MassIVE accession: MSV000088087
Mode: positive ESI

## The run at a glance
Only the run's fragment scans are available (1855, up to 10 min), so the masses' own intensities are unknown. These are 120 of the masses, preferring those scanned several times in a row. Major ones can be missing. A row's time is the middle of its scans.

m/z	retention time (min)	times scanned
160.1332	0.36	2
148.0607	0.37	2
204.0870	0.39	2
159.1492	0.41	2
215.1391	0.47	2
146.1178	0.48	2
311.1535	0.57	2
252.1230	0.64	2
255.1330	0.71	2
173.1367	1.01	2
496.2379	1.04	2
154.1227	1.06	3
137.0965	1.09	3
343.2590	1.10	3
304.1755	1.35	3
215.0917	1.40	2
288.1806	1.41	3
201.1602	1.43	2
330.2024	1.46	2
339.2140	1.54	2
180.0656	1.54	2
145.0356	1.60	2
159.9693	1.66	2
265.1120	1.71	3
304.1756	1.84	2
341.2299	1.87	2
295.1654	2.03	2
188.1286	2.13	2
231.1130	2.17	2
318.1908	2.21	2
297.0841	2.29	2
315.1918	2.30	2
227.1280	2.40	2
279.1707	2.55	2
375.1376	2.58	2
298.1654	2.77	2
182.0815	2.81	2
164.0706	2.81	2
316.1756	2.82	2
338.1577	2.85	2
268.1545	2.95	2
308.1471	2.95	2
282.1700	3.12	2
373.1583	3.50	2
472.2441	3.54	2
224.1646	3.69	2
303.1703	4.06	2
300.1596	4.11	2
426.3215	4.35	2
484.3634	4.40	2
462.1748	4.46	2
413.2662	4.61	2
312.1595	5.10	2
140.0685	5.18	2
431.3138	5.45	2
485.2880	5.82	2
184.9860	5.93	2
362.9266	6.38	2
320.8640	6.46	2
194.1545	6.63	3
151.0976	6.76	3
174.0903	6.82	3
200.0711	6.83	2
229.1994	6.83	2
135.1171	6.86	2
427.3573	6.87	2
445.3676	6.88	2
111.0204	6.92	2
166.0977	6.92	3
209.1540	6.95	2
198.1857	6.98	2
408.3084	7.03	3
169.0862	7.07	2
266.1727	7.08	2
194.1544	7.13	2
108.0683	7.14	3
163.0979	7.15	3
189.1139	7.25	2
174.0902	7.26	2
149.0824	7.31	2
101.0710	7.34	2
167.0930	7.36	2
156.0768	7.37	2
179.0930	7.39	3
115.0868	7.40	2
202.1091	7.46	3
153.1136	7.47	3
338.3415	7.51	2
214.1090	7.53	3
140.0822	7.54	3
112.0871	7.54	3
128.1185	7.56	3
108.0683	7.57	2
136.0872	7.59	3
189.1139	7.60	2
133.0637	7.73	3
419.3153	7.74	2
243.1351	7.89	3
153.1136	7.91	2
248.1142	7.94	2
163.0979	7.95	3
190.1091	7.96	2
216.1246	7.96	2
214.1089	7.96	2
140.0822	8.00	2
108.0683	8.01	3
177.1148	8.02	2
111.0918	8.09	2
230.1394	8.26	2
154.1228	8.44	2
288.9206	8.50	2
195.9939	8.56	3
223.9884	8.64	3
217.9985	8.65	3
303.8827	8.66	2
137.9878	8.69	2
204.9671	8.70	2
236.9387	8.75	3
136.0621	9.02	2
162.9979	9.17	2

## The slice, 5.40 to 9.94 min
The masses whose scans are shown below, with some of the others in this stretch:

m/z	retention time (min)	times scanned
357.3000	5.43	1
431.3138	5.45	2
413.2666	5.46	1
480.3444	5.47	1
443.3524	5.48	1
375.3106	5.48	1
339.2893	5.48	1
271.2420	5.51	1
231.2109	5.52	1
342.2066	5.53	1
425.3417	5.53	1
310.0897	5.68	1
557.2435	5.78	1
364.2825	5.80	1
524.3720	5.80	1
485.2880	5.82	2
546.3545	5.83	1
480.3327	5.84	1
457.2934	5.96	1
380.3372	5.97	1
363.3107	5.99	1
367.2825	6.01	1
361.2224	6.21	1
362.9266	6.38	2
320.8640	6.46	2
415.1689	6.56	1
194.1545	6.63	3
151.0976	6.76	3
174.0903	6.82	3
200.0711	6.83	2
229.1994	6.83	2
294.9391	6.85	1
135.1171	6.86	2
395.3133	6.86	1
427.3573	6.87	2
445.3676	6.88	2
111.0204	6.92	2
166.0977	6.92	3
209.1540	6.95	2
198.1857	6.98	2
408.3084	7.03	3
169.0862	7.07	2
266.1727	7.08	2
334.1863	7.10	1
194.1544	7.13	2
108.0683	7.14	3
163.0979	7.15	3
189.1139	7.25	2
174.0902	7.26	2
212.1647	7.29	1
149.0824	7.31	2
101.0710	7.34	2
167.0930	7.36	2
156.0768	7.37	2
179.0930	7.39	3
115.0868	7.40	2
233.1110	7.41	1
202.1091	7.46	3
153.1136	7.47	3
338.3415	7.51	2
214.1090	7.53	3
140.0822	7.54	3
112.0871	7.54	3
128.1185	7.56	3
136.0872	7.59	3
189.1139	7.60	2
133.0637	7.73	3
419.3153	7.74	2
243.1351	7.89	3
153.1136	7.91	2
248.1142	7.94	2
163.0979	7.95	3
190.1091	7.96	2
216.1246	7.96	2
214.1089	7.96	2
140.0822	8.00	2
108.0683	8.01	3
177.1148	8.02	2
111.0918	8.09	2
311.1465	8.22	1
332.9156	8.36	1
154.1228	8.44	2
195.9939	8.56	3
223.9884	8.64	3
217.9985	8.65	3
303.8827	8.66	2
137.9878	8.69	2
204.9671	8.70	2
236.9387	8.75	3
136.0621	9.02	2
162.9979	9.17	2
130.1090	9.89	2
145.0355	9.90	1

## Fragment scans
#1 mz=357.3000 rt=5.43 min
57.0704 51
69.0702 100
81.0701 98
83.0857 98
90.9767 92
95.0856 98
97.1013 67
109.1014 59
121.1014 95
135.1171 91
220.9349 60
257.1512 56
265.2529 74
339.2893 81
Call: Lipid MG 18:1 (C21H40O4, [M+H]+); chains and positions are not fixed. Estimated probability 0.94.
Annotated peaks:
  m/z 57.0704 C4H9+
  m/z 69.0702 C5H9+
  m/z 81.0701 C6H9+
  m/z 83.0857 C6H11+
  m/z 95.0856 C7H11+
  m/z 97.1013 C7H13+
  m/z 109.1014 C8H13+
  m/z 121.1014 C9H13+
  m/z 135.1171 C10H15+
  m/z 265.2529 C18H33O+
  m/z 339.2893 C21H39O3+

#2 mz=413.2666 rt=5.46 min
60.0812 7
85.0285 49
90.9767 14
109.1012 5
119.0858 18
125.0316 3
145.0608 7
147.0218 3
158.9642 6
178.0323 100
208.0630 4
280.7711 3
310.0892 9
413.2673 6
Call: Ion formula C21H42KO5+; adduct and structure open. Another ion of the same compound would help confirm this. Some main peaks are unassigned, so the spectrum may be mixed.

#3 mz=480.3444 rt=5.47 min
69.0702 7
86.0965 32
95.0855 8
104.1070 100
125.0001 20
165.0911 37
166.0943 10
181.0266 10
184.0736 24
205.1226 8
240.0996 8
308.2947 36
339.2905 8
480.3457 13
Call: Tentative composition C24H51NO6P+. This scan alone may not settle the call. Estimated probability 0.63.
Annotated peaks:
  m/z 69.0702 C5H9+
  m/z 86.0965 C5H12N+
  m/z 95.0855 C7H11+
  m/z 104.1070 C5H14NO+
  m/z 125.0001 C2H6O4P+
  m/z 165.0911 C10H13O2+
  m/z 181.0266 C5H10O5P+
  m/z 184.0736 C5H15NO4P+
  m/z 205.1226 C13H17O2+
  m/z 240.0996 C8H19NO5P+
  m/z 308.2947 C20H38NO+
  m/z 339.2905 C21H39O3+
  m/z 480.3457 C24H51NO6P+ (precursor)

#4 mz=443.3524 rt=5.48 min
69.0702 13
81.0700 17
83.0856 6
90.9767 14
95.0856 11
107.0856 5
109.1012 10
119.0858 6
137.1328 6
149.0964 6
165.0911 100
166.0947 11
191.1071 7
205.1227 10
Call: Ion formula C29H47O3+; adduct and structure open. Estimated probability 1.00. Class: Prenol lipids.
Annotated peaks:
  m/z 69.0702 C5H9+
  m/z 81.0700 C6H9+
  m/z 83.0856 C6H11+
  m/z 95.0856 C7H11+
  m/z 107.0856 C8H11+
  m/z 109.1012 C8H13+
  m/z 119.0858 C9H11+
  m/z 137.1328 C10H17+
  m/z 149.0964 C10H13O+
  m/z 165.0911 C10H13O2+
  m/z 191.1071 C12H15O2+
  m/z 205.1227 C13H17O2+
Candidates, with the chance of each:
  13'-carboxy-alpha-tocopherol, Cc1c(C)c2c(c(C)c1O)CCC(C)(CCCC(C)CCCC(C)CCCC(C)C(=O)O)O2 as [M+H-H2O]+ (0.17)
  CC(C)=CCCC(C)=CCCC(C)=CCCC(C)(O)CCc1c(C)c(O)c(C)c(C)c1O as [M+H]+ (0.06)
  CC(C=O)=CCCC(C)CCCC(C)CCCC1(C)CCc2c(C)c(O)c(C)c(C)c2O1 as [M+H]+ (in silico) (0.04)
  not listed (0.73)

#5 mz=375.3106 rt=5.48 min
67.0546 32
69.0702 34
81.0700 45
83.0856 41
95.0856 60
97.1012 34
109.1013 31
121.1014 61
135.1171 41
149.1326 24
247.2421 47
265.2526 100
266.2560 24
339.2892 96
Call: Probably MG 18:0;O, C21H42O5, as [M+H]+. Estimated probability 0.87.
Annotated peaks:
  m/z 67.0546 C5H7+
  m/z 69.0702 C5H9+
  m/z 81.0700 C6H9+
  m/z 83.0856 C6H11+
  m/z 95.0856 C7H11+
  m/z 97.1012 C7H13+
  m/z 109.1013 C8H13+
  m/z 121.1014 C9H13+
  m/z 135.1171 C10H15+
  m/z 149.1326 C11H17+
  m/z 247.2421 C18H31+
  m/z 265.2526 C18H33O+
  m/z 339.2892 C21H39O3+

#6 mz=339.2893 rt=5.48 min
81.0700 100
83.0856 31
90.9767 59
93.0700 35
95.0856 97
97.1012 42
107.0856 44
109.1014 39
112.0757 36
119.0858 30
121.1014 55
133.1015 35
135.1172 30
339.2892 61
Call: Elutes with scan 1, and the two masses fit one molecule, C21H40O4, as [M+H]+ there and [M+H-H2O]+ here. So this ion is probably C21H39O3+.
Annotated peaks:
  m/z 81.0700 C6H9+
  m/z 83.0856 C6H11+
  m/z 93.0700 C7H9+
  m/z 95.0856 C7H11+
  m/z 97.1012 C7H13+
  m/z 107.0856 C8H11+
  m/z 109.1014 C8H13+
  m/z 119.0858 C9H11+
  m/z 121.1014 C9H13+
  m/z 133.1015 C10H13+
  m/z 135.1172 C10H15+
  m/z 339.2892 C21H39O3+ (precursor)

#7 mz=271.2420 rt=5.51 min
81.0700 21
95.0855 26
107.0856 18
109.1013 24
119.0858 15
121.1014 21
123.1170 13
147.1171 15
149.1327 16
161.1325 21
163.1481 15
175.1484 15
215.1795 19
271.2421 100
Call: Ion formula C20H31+; adduct and structure open. Estimated probability 1.00.
Annotated peaks:
  m/z 81.0700 C6H9+
  m/z 95.0855 C7H11+
  m/z 107.0856 C8H11+
  m/z 109.1013 C8H13+
  m/z 119.0858 C9H11+
  m/z 121.1014 C9H13+
  m/z 123.1170 C9H15+
  m/z 147.1171 C11H15+
  m/z 149.1327 C11H17+
  m/z 161.1325 C12H17+
  m/z 163.1481 C12H19+
  m/z 175.1484 C13H19+
  m/z 215.1795 C16H23+
  m/z 271.2421 C20H31+ (precursor)

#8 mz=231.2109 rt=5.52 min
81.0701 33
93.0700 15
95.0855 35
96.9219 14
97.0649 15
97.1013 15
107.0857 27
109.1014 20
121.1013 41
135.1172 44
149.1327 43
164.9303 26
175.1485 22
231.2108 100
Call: Neutral losses: C4H8 to 175.1485. Small ions: 149.1327 C11H17+, 135.1172 C10H15+, 121.1013 C9H13+, 109.1014 C8H13+, 107.0857 C8H11+, 97.1013 C7H13+, 95.0855 C7H11+, 93.0700 C7H9+, 81.0701 C6H9+.

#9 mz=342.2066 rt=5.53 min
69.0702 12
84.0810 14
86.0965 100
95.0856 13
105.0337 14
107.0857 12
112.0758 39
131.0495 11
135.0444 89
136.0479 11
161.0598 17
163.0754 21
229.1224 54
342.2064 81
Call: Tentative: Pipernonaline (C21H27NO3, [M+H]+), O=C(C=CCCCCC=Cc1ccc2c(c1)OCO2)N1CCCCC1, or a close isomer. Belongs to Organoheterocyclic compounds > Benzodioxoles.
Annotated peaks:
  m/z 69.0702 C5H9+
  m/z 84.0810 C5H10N+
  m/z 86.0965 C5H12N+
  m/z 107.0857 C8H11+
  m/z 112.0758 C6H10NO+
  m/z 131.0495 C9H7O+
  m/z 135.0444 C8H7O2+
  m/z 161.0598 C10H9O2+
  m/z 229.1224 C15H17O2+
  m/z 342.2064 C21H28NO3+ (precursor)

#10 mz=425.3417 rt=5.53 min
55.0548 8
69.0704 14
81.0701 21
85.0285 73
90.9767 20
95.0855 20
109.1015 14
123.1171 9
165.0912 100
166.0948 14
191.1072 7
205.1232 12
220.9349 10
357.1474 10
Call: [M+H]+ of C29H44O2; a weak lead is alpha-Tocotrienol, CC(C)=CCCC(C)=CCCC(C)=CCCC1(C)CCc2c(C)c(O)c(C)c(C)c2O1 or something close to it. Estimated probability 0.52. Class: Prenol lipids.
Annotated peaks:
  m/z 55.0548 C4H7+
  m/z 69.0704 C5H9+
  m/z 81.0701 C6H9+
  m/z 85.0285 C4H5O2+
  m/z 95.0855 C7H11+
  m/z 109.1015 C8H13+
  m/z 123.1171 C9H15+
  m/z 165.0912 C10H13O2+
  m/z 191.1072 C12H15O2+
  m/z 205.1232 C13H17O2+
Candidates for C29H44O2 [M+H]+, with the chance of each:
  alpha-Tocotrienol, CC(C)=CCCC(C)=CCCC(C)=CCCC1(C)CCc2c(C)c(O)c(C)c(C)c2O1 (0.42)
  C=C(CCC=C(C)CCC=C(C)CCC=C(C)C)CCc1c(C)c(O)c(C)c(C)c1O (0.06)
  C=CC(=C(C)CCC=C(C)CCCC(C)C)C1(C)CCc2c(C)c(O)c(C)c(C)c2O1 (0.04)
  not listed (0.48)

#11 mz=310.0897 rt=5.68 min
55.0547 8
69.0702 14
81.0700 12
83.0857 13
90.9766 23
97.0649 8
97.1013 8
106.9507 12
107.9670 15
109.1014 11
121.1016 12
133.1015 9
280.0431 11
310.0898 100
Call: Small ions: 109.1014 C8H13+, 97.1013 C7H13+, 97.0649 C6H9O+, 83.0857 C6H11+, 81.0700 C6H9+, 69.0702 C5H9+, 55.0547 C4H7+.

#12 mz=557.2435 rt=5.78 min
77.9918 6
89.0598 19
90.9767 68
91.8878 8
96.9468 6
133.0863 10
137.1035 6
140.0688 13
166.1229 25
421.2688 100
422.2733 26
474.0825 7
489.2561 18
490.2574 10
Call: Small ions: 166.1229 C10H16NO+, 133.0863 C6H13O3+, 89.0598 C4H9O2+. Possible markers: 89.0598 (polyethylene glycol unit).

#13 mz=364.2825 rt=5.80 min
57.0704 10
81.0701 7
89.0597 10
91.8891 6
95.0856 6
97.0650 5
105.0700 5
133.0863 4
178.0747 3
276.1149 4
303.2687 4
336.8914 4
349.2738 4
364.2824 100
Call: Ion formula C20H39NNaO3+; adduct and structure open. Another ion of the same compound would help confirm this.

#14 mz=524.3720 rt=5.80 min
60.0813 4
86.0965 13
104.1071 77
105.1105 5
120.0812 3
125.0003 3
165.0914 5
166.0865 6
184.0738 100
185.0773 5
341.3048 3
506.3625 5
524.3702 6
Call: lysophosphatidylcholine; LPC 18:0; C26H54NO7P; [M+H]+.
Annotated peaks:
  m/z 60.0813 C3H10N+
  m/z 86.0965 C5H12N+
  m/z 104.1071 C5H14NO+
  m/z 165.0914 C10H13O2+
  m/z 166.0865 C9H12NO2+
  m/z 184.0738 C5H15NO4P+
  m/z 506.3625 C26H53NO6P+
  m/z 524.3702 C26H55NO7P+ (precursor)

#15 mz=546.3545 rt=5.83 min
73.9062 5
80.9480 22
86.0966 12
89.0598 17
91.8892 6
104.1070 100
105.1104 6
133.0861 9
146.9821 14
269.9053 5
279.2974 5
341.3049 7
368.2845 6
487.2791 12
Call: Comes out with scan 14, and the two masses fit one molecule, C26H54NO7P, as [M+H]+ there and [M+Na]+ here. Tentatively the lipid LPC 18:0 (C26H54NO7P, [M+Na]+). Estimated probability 0.61.
Annotated peaks:
  m/z 86.0966 C5H12N+
  m/z 104.1070 C5H14NO+
  m/z 146.9821 C2H5NaO4P+
  m/z 341.3049 C21H41O3+
  m/z 487.2791 C23H45NaO7P+

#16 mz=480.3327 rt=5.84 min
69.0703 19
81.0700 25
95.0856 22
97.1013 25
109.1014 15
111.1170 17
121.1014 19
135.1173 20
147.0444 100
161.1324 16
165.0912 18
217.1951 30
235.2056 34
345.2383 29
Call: Tentative composition C27H46NO6+. Estimated probability 0.54.
Annotated peaks:
  m/z 69.0703 C5H9+
  m/z 81.0700 C6H9+
  m/z 95.0856 C7H11+
  m/z 97.1013 C7H13+
  m/z 109.1014 C8H13+
  m/z 111.1170 C8H15+
  m/z 121.1014 C9H13+
  m/z 135.1173 C10H15+
  m/z 147.0444 C9H7O2+
  m/z 161.1324 C12H17+
  m/z 165.0912 C10H13O2+
  m/z 217.1951 C16H25+
  m/z 235.2056 C16H27O+

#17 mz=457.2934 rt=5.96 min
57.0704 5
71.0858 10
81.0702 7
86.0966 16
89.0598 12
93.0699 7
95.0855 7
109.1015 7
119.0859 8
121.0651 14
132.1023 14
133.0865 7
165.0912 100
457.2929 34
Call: Small ions: 165.0912 C10H13O2+, 133.0865 C6H13O3+, 132.1023 C6H14NO2+, 121.0651 C8H9O+, 119.0859 C9H11+, 109.1015 C8H13+, 95.0855 C7H11+, 93.0699 C7H9+, 89.0598 C4H9O2+, 86.0966 C5H12N+, 81.0702 C6H9+, 71.0858 C5H11+, 57.0704 C4H9+. Possible markers: 86.0966 (leucine or isoleucine immonium).

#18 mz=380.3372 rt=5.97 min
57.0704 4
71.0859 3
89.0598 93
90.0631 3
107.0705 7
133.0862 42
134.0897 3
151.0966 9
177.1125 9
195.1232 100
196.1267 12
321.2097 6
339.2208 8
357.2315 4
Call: [M+NH4]+ of C20H42O5; a weak lead is 3,6,9,12-Tetraoxatetracosan-1-ol, CCCCCCCCCCCCOCCOCCOCCOCCO or something close to it. Estimated probability 0.69. Class: Organooxygen compounds.
Annotated peaks:
  m/z 57.0704 C4H9+
  m/z 107.0705 C4H11O3+
  m/z 151.0966 C6H15O4+
  m/z 195.1232 C8H19O5+

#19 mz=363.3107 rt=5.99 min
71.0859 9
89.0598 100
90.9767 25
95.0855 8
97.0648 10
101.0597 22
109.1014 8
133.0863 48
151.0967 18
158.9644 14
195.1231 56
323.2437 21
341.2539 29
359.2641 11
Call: Appears at about the same time as scan 18, and the two masses fit one molecule, C20H42O5, as [M+NH4]+ there and [M+H]+ here. That would make the ion C20H43O5+.
Annotated peaks:
  m/z 71.0859 C5H11+
  m/z 95.0855 C7H11+
  m/z 97.0648 C6H9O+
  m/z 101.0597 C5H9O2+
  m/z 109.1014 C8H13+
  m/z 151.0967 C6H15O4+
  m/z 195.1231 C8H19O5+
Candidates for C20H42O5 [M+H]+, with the chance of each:
  3,6,9,12-Tetraoxatetracosan-1-ol, CCCCCCCCCCCCOCCOCCOCCOCCO (0.24)
  not listed (0.76)

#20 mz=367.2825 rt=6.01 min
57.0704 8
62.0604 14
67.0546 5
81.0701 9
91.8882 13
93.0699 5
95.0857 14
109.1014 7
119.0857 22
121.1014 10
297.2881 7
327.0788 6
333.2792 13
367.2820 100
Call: C20H40NaO4+; most likely C20H40O4 as [M+Na]+. No structure assigned. Estimated probability 0.88. Class: Fatty Acyls. Another ion of the same compound would help confirm this.
Annotated peaks:
  m/z 57.0704 C4H9+
  m/z 67.0546 C5H7+
  m/z 81.0701 C6H9+
  m/z 93.0699 C7H9+
  m/z 95.0857 C7H11+
  m/z 109.1014 C8H13+
  m/z 119.0857 C9H11+
  m/z 121.1014 C9H13+
  m/z 367.2820 C20H40NaO4+ (precursor)

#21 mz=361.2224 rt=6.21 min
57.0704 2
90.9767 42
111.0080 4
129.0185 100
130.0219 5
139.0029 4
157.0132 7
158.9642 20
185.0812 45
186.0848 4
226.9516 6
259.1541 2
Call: Tentatively Tributyl citrate, CCCCOC(=O)CC(O)(CC(=O)OCCCC)C(=O)OCCCC (C18H32O7, [M+H]+). Estimated probability 0.58. Class: Carboxylic acids and derivatives.
Annotated peaks:
  m/z 129.0185 C5H5O4+
  m/z 157.0132 C6H5O5+
  m/z 185.0812 C9H13O4+
Candidates for C18H32O7 [M+H]+, with the chance of each:
  Tributyl citrate, CCCCOC(=O)CC(O)(CC(=O)OCCCC)C(=O)OCCCC (0.58)
  dibutyl 2-(1-butylperoxyethenyl)-2-hydroxybutanedioate, C=C(OOCCCC)C(O)(CC(=O)OCCCC)C(=O)OCCCC (0.12)
  tris(2-methylpropyl) 2-hydroxypropane-1,2,3-tricarboxylate, CC(C)COC(=O)CC(O)(CC(=O)OCC(C)C)C(=O)OCC(C)C (0.04)
  CCCCOC(=O)CC(O)(CC(=O)OCC(C)C)C(=O)OCC(C)C (0.04)
  not listed (0.22)

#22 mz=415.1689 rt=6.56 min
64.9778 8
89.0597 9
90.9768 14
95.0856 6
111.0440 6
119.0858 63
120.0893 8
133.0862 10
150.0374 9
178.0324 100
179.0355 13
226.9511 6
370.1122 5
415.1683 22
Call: Tentatively Diltiazem, COc1ccc(C2Sc3ccccc3N(CCN(C)C)C(=O)C2OC(C)=O)cc1 (C22H26N2O4S, [M+H]+). Estimated probability 0.58. Class: Benzothiazepines.
Annotated peaks:
  m/z 95.0856 C7H11+
  m/z 111.0440 C6H7O2+
  m/z 119.0858 C9H11+
  m/z 150.0374 C8H8NS+
  m/z 178.0324 C9H8NOS+
  m/z 370.1122 C20H20NO4S+
  m/z 415.1683 C22H27N2O4S+ (precursor)
Candidates for C22H26N2O4S [M+H]+, with the chance of each:
  Diltiazem, COc1ccc(C2Sc3ccccc3N(CCN(C)C)C(=O)C2OC(C)=O)cc1 (0.58)
  not listed (0.42)

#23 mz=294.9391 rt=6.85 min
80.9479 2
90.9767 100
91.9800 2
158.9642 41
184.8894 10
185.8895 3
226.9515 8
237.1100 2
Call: Reads as salt cluster ion. Estimated probability 0.80.

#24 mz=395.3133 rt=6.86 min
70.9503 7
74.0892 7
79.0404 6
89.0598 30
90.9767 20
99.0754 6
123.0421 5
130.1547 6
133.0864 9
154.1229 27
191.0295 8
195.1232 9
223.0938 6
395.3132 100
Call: Small ions: 154.1229 C9H16NO+, 133.0864 C6H13O3+, 89.0598 C4H9O2+. Possible markers: 133.0864 (polyethylene glycol unit), 89.0598 (polyethylene glycol unit).

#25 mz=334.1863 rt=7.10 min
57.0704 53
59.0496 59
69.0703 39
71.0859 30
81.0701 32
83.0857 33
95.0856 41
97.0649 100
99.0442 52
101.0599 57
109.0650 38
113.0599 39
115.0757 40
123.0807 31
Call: C15H28NO7+; most likely C15H24O7 as [M+NH4]+. No structure assigned. Estimated probability 0.77.
Annotated peaks:
  m/z 57.0704 C4H9+
  m/z 59.0496 C3H7O+
  m/z 69.0703 C5H9+
  m/z 71.0859 C5H11+
  m/z 81.0701 C6H9+
  m/z 83.0857 C6H11+
  m/z 95.0856 C7H11+
  m/z 97.0649 C6H9O+
  m/z 99.0442 C5H7O2+
  m/z 101.0599 C5H9O2+
  m/z 109.0650 C7H9O+
  m/z 113.0599 C6H9O2+
  m/z 115.0757 C6H11O2+
  m/z 123.0807 C8H11O+

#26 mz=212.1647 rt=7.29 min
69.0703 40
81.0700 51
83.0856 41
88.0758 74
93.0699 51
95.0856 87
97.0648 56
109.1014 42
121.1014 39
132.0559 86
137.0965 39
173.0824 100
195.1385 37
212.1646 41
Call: Ion formula C12H22NO2+; adduct and structure open. Estimated probability 0.99.
Annotated peaks:
  m/z 69.0703 C5H9+
  m/z 81.0700 C6H9+
  m/z 83.0856 C6H11+
  m/z 88.0758 C4H10NO+
  m/z 93.0699 C7H9+
  m/z 95.0856 C7H11+
  m/z 97.0648 C6H9O+
  m/z 109.1014 C8H13+
  m/z 121.1014 C9H13+
  m/z 137.0965 C9H13O+
  m/z 195.1385 C12H19O2+
  m/z 212.1646 C12H22NO2+ (precursor)

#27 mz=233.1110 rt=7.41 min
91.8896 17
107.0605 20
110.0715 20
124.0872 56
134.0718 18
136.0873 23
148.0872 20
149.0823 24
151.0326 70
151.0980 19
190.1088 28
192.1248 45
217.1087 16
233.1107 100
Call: Tentative composition C13H17N2S+. The call may need more than this one scan. Some main peaks are unassigned, so the spectrum may be mixed.

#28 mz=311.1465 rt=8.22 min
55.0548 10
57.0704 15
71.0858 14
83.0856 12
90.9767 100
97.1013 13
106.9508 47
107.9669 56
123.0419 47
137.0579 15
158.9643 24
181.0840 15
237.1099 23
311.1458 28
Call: Tentative composition C14H24NaO6+. The call may need more than this one scan.

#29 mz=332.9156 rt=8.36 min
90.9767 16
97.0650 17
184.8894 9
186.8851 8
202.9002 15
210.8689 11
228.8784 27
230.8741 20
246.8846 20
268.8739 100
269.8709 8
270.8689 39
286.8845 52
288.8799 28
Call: Reads as inorganic or metal-containing ion. Estimated probability 0.80.

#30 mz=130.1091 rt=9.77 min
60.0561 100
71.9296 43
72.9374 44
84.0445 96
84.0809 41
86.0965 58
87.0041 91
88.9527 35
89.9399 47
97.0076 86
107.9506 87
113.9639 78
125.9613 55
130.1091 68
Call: C4H12N5+; most likely C4H11N5 as [M+H]+. No structure assigned. Some main peaks are unassigned, so the spectrum may be mixed.

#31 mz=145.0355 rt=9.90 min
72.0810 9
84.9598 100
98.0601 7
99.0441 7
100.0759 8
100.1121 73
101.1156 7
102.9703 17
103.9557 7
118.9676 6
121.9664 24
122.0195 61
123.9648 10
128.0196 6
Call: Small ions: 99.0441 C5H7O2+.

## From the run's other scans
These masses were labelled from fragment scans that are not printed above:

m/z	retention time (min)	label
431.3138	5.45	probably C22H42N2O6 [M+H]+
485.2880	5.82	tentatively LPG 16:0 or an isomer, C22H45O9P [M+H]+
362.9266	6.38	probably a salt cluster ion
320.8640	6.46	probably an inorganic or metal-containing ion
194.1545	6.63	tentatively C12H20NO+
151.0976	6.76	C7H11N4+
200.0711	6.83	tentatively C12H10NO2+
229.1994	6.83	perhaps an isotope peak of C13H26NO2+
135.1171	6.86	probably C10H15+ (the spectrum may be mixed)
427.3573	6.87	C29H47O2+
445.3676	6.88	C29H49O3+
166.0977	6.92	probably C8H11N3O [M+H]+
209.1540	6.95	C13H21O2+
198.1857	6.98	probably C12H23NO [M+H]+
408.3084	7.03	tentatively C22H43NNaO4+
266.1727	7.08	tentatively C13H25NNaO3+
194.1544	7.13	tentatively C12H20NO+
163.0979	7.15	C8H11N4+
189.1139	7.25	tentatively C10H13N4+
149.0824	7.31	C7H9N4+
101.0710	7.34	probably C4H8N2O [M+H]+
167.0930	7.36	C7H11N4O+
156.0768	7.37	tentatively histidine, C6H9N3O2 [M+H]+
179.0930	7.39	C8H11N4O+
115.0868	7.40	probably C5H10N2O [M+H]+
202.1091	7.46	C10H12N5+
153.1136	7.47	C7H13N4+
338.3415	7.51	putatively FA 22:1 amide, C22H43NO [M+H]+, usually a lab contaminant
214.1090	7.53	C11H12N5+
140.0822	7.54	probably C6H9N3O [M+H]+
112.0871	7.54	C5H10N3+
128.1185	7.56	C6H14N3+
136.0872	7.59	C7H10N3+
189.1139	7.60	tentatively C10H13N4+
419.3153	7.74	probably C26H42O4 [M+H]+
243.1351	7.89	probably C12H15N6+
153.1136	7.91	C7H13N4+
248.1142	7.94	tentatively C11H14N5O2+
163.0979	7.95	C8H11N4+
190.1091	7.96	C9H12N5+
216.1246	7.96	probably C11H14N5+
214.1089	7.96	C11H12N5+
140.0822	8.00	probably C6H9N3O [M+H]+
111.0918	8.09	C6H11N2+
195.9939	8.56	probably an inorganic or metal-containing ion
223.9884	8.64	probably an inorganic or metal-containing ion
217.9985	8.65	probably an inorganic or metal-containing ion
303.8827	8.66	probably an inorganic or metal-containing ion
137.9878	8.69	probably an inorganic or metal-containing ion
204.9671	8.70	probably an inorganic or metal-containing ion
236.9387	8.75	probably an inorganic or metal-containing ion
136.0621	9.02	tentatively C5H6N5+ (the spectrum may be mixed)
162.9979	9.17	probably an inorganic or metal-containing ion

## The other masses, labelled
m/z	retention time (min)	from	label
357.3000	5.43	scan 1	MG 18:1, C21H40O4 [M+H]+
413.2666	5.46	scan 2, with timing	probably [M+K]+ of the molecule that gives 375.3106 (likely MG 18:0;O)
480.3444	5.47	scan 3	tentatively C24H51NO6P+
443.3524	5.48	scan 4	C29H47O3+
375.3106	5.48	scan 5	likely MG 18:0;O, C21H42O5 [M+H]+
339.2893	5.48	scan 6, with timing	probably [M+H-H2O]+ of the molecule that gives 357.3000 (MG 18:1)
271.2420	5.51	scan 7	C20H31+
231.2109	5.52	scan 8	unknown
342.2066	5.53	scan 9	tentatively Pipernonaline or an isomer, C21H27NO3 [M+H]+
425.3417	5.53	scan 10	tentatively alpha-Tocotrienol or an isomer, C29H44O2 [M+H]+
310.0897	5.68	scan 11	unknown
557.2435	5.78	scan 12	unknown
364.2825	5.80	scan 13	probably C20H39NNaO3+
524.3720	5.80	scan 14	LPC 18:0, C26H54NO7P [M+H]+
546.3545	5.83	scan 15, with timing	probably [M+Na]+ of the molecule that gives 524.3720 (LPC 18:0)
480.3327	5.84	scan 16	tentatively C27H46NO6+
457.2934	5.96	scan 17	unknown
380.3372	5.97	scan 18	tentatively 3,6,9,12-Tetraoxatetracosan-1-ol or an isomer, C20H42O5 [M+NH4]+, usually a lab contaminant
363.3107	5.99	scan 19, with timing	probably [M+H]+ of the molecule that gives 380.3372 (tentatively 3,6,9,12-Tetraoxatetracosan-1-ol or an isomer), usually a lab contaminant
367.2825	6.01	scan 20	probably C20H40O4 [M+Na]+
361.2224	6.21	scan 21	tentatively Tributyl citrate, C18H32O7 [M+H]+, usually a lab contaminant
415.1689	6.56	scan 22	tentatively Diltiazem, C22H26N2O4S [M+H]+
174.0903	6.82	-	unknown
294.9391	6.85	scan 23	probably a salt cluster ion
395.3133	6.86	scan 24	unknown
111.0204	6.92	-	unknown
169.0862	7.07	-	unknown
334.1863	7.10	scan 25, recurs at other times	probably C15H24O7 [M+NH4]+ (perhaps background, or a peak's tail)
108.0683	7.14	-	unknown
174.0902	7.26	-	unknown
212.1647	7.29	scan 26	C12H22NO2+
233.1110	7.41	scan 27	tentatively C13H17N2S+ (the spectrum may be mixed)
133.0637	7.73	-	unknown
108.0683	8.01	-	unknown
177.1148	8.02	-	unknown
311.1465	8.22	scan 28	tentatively C14H24NaO6+
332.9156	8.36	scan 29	probably an inorganic or metal-containing ion
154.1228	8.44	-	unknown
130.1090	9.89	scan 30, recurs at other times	probably C4H11N5 [M+H]+ (the spectrum may be mixed) (perhaps background, or a peak's tail)
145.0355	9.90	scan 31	unknown

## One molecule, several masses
- At 5.43 min, 2 masses probably come from one molecule, MG 18:1 (C21H40O4): 357.3000 [M+H]+ and 339.2893 [M+H-H2O]+.
- At 5.48 min, 2 masses probably come from one molecule, likely MG 18:0;O (C21H42O5): 375.3106 [M+H]+ and 413.2666 [M+K]+.
- At 5.80 min, 2 masses probably come from one molecule, LPC 18:0 (C26H54NO7P): 524.3720 [M+H]+ and 546.3545 [M+Na]+.
- At 5.97 min, 2 masses probably come from one molecule, tentatively 3,6,9,12-Tetraoxatetracosan-1-ol or an isomer (C20H42O5), usually a lab contaminant: 380.3372 [M+NH4]+ and 363.3107 [M+H]+.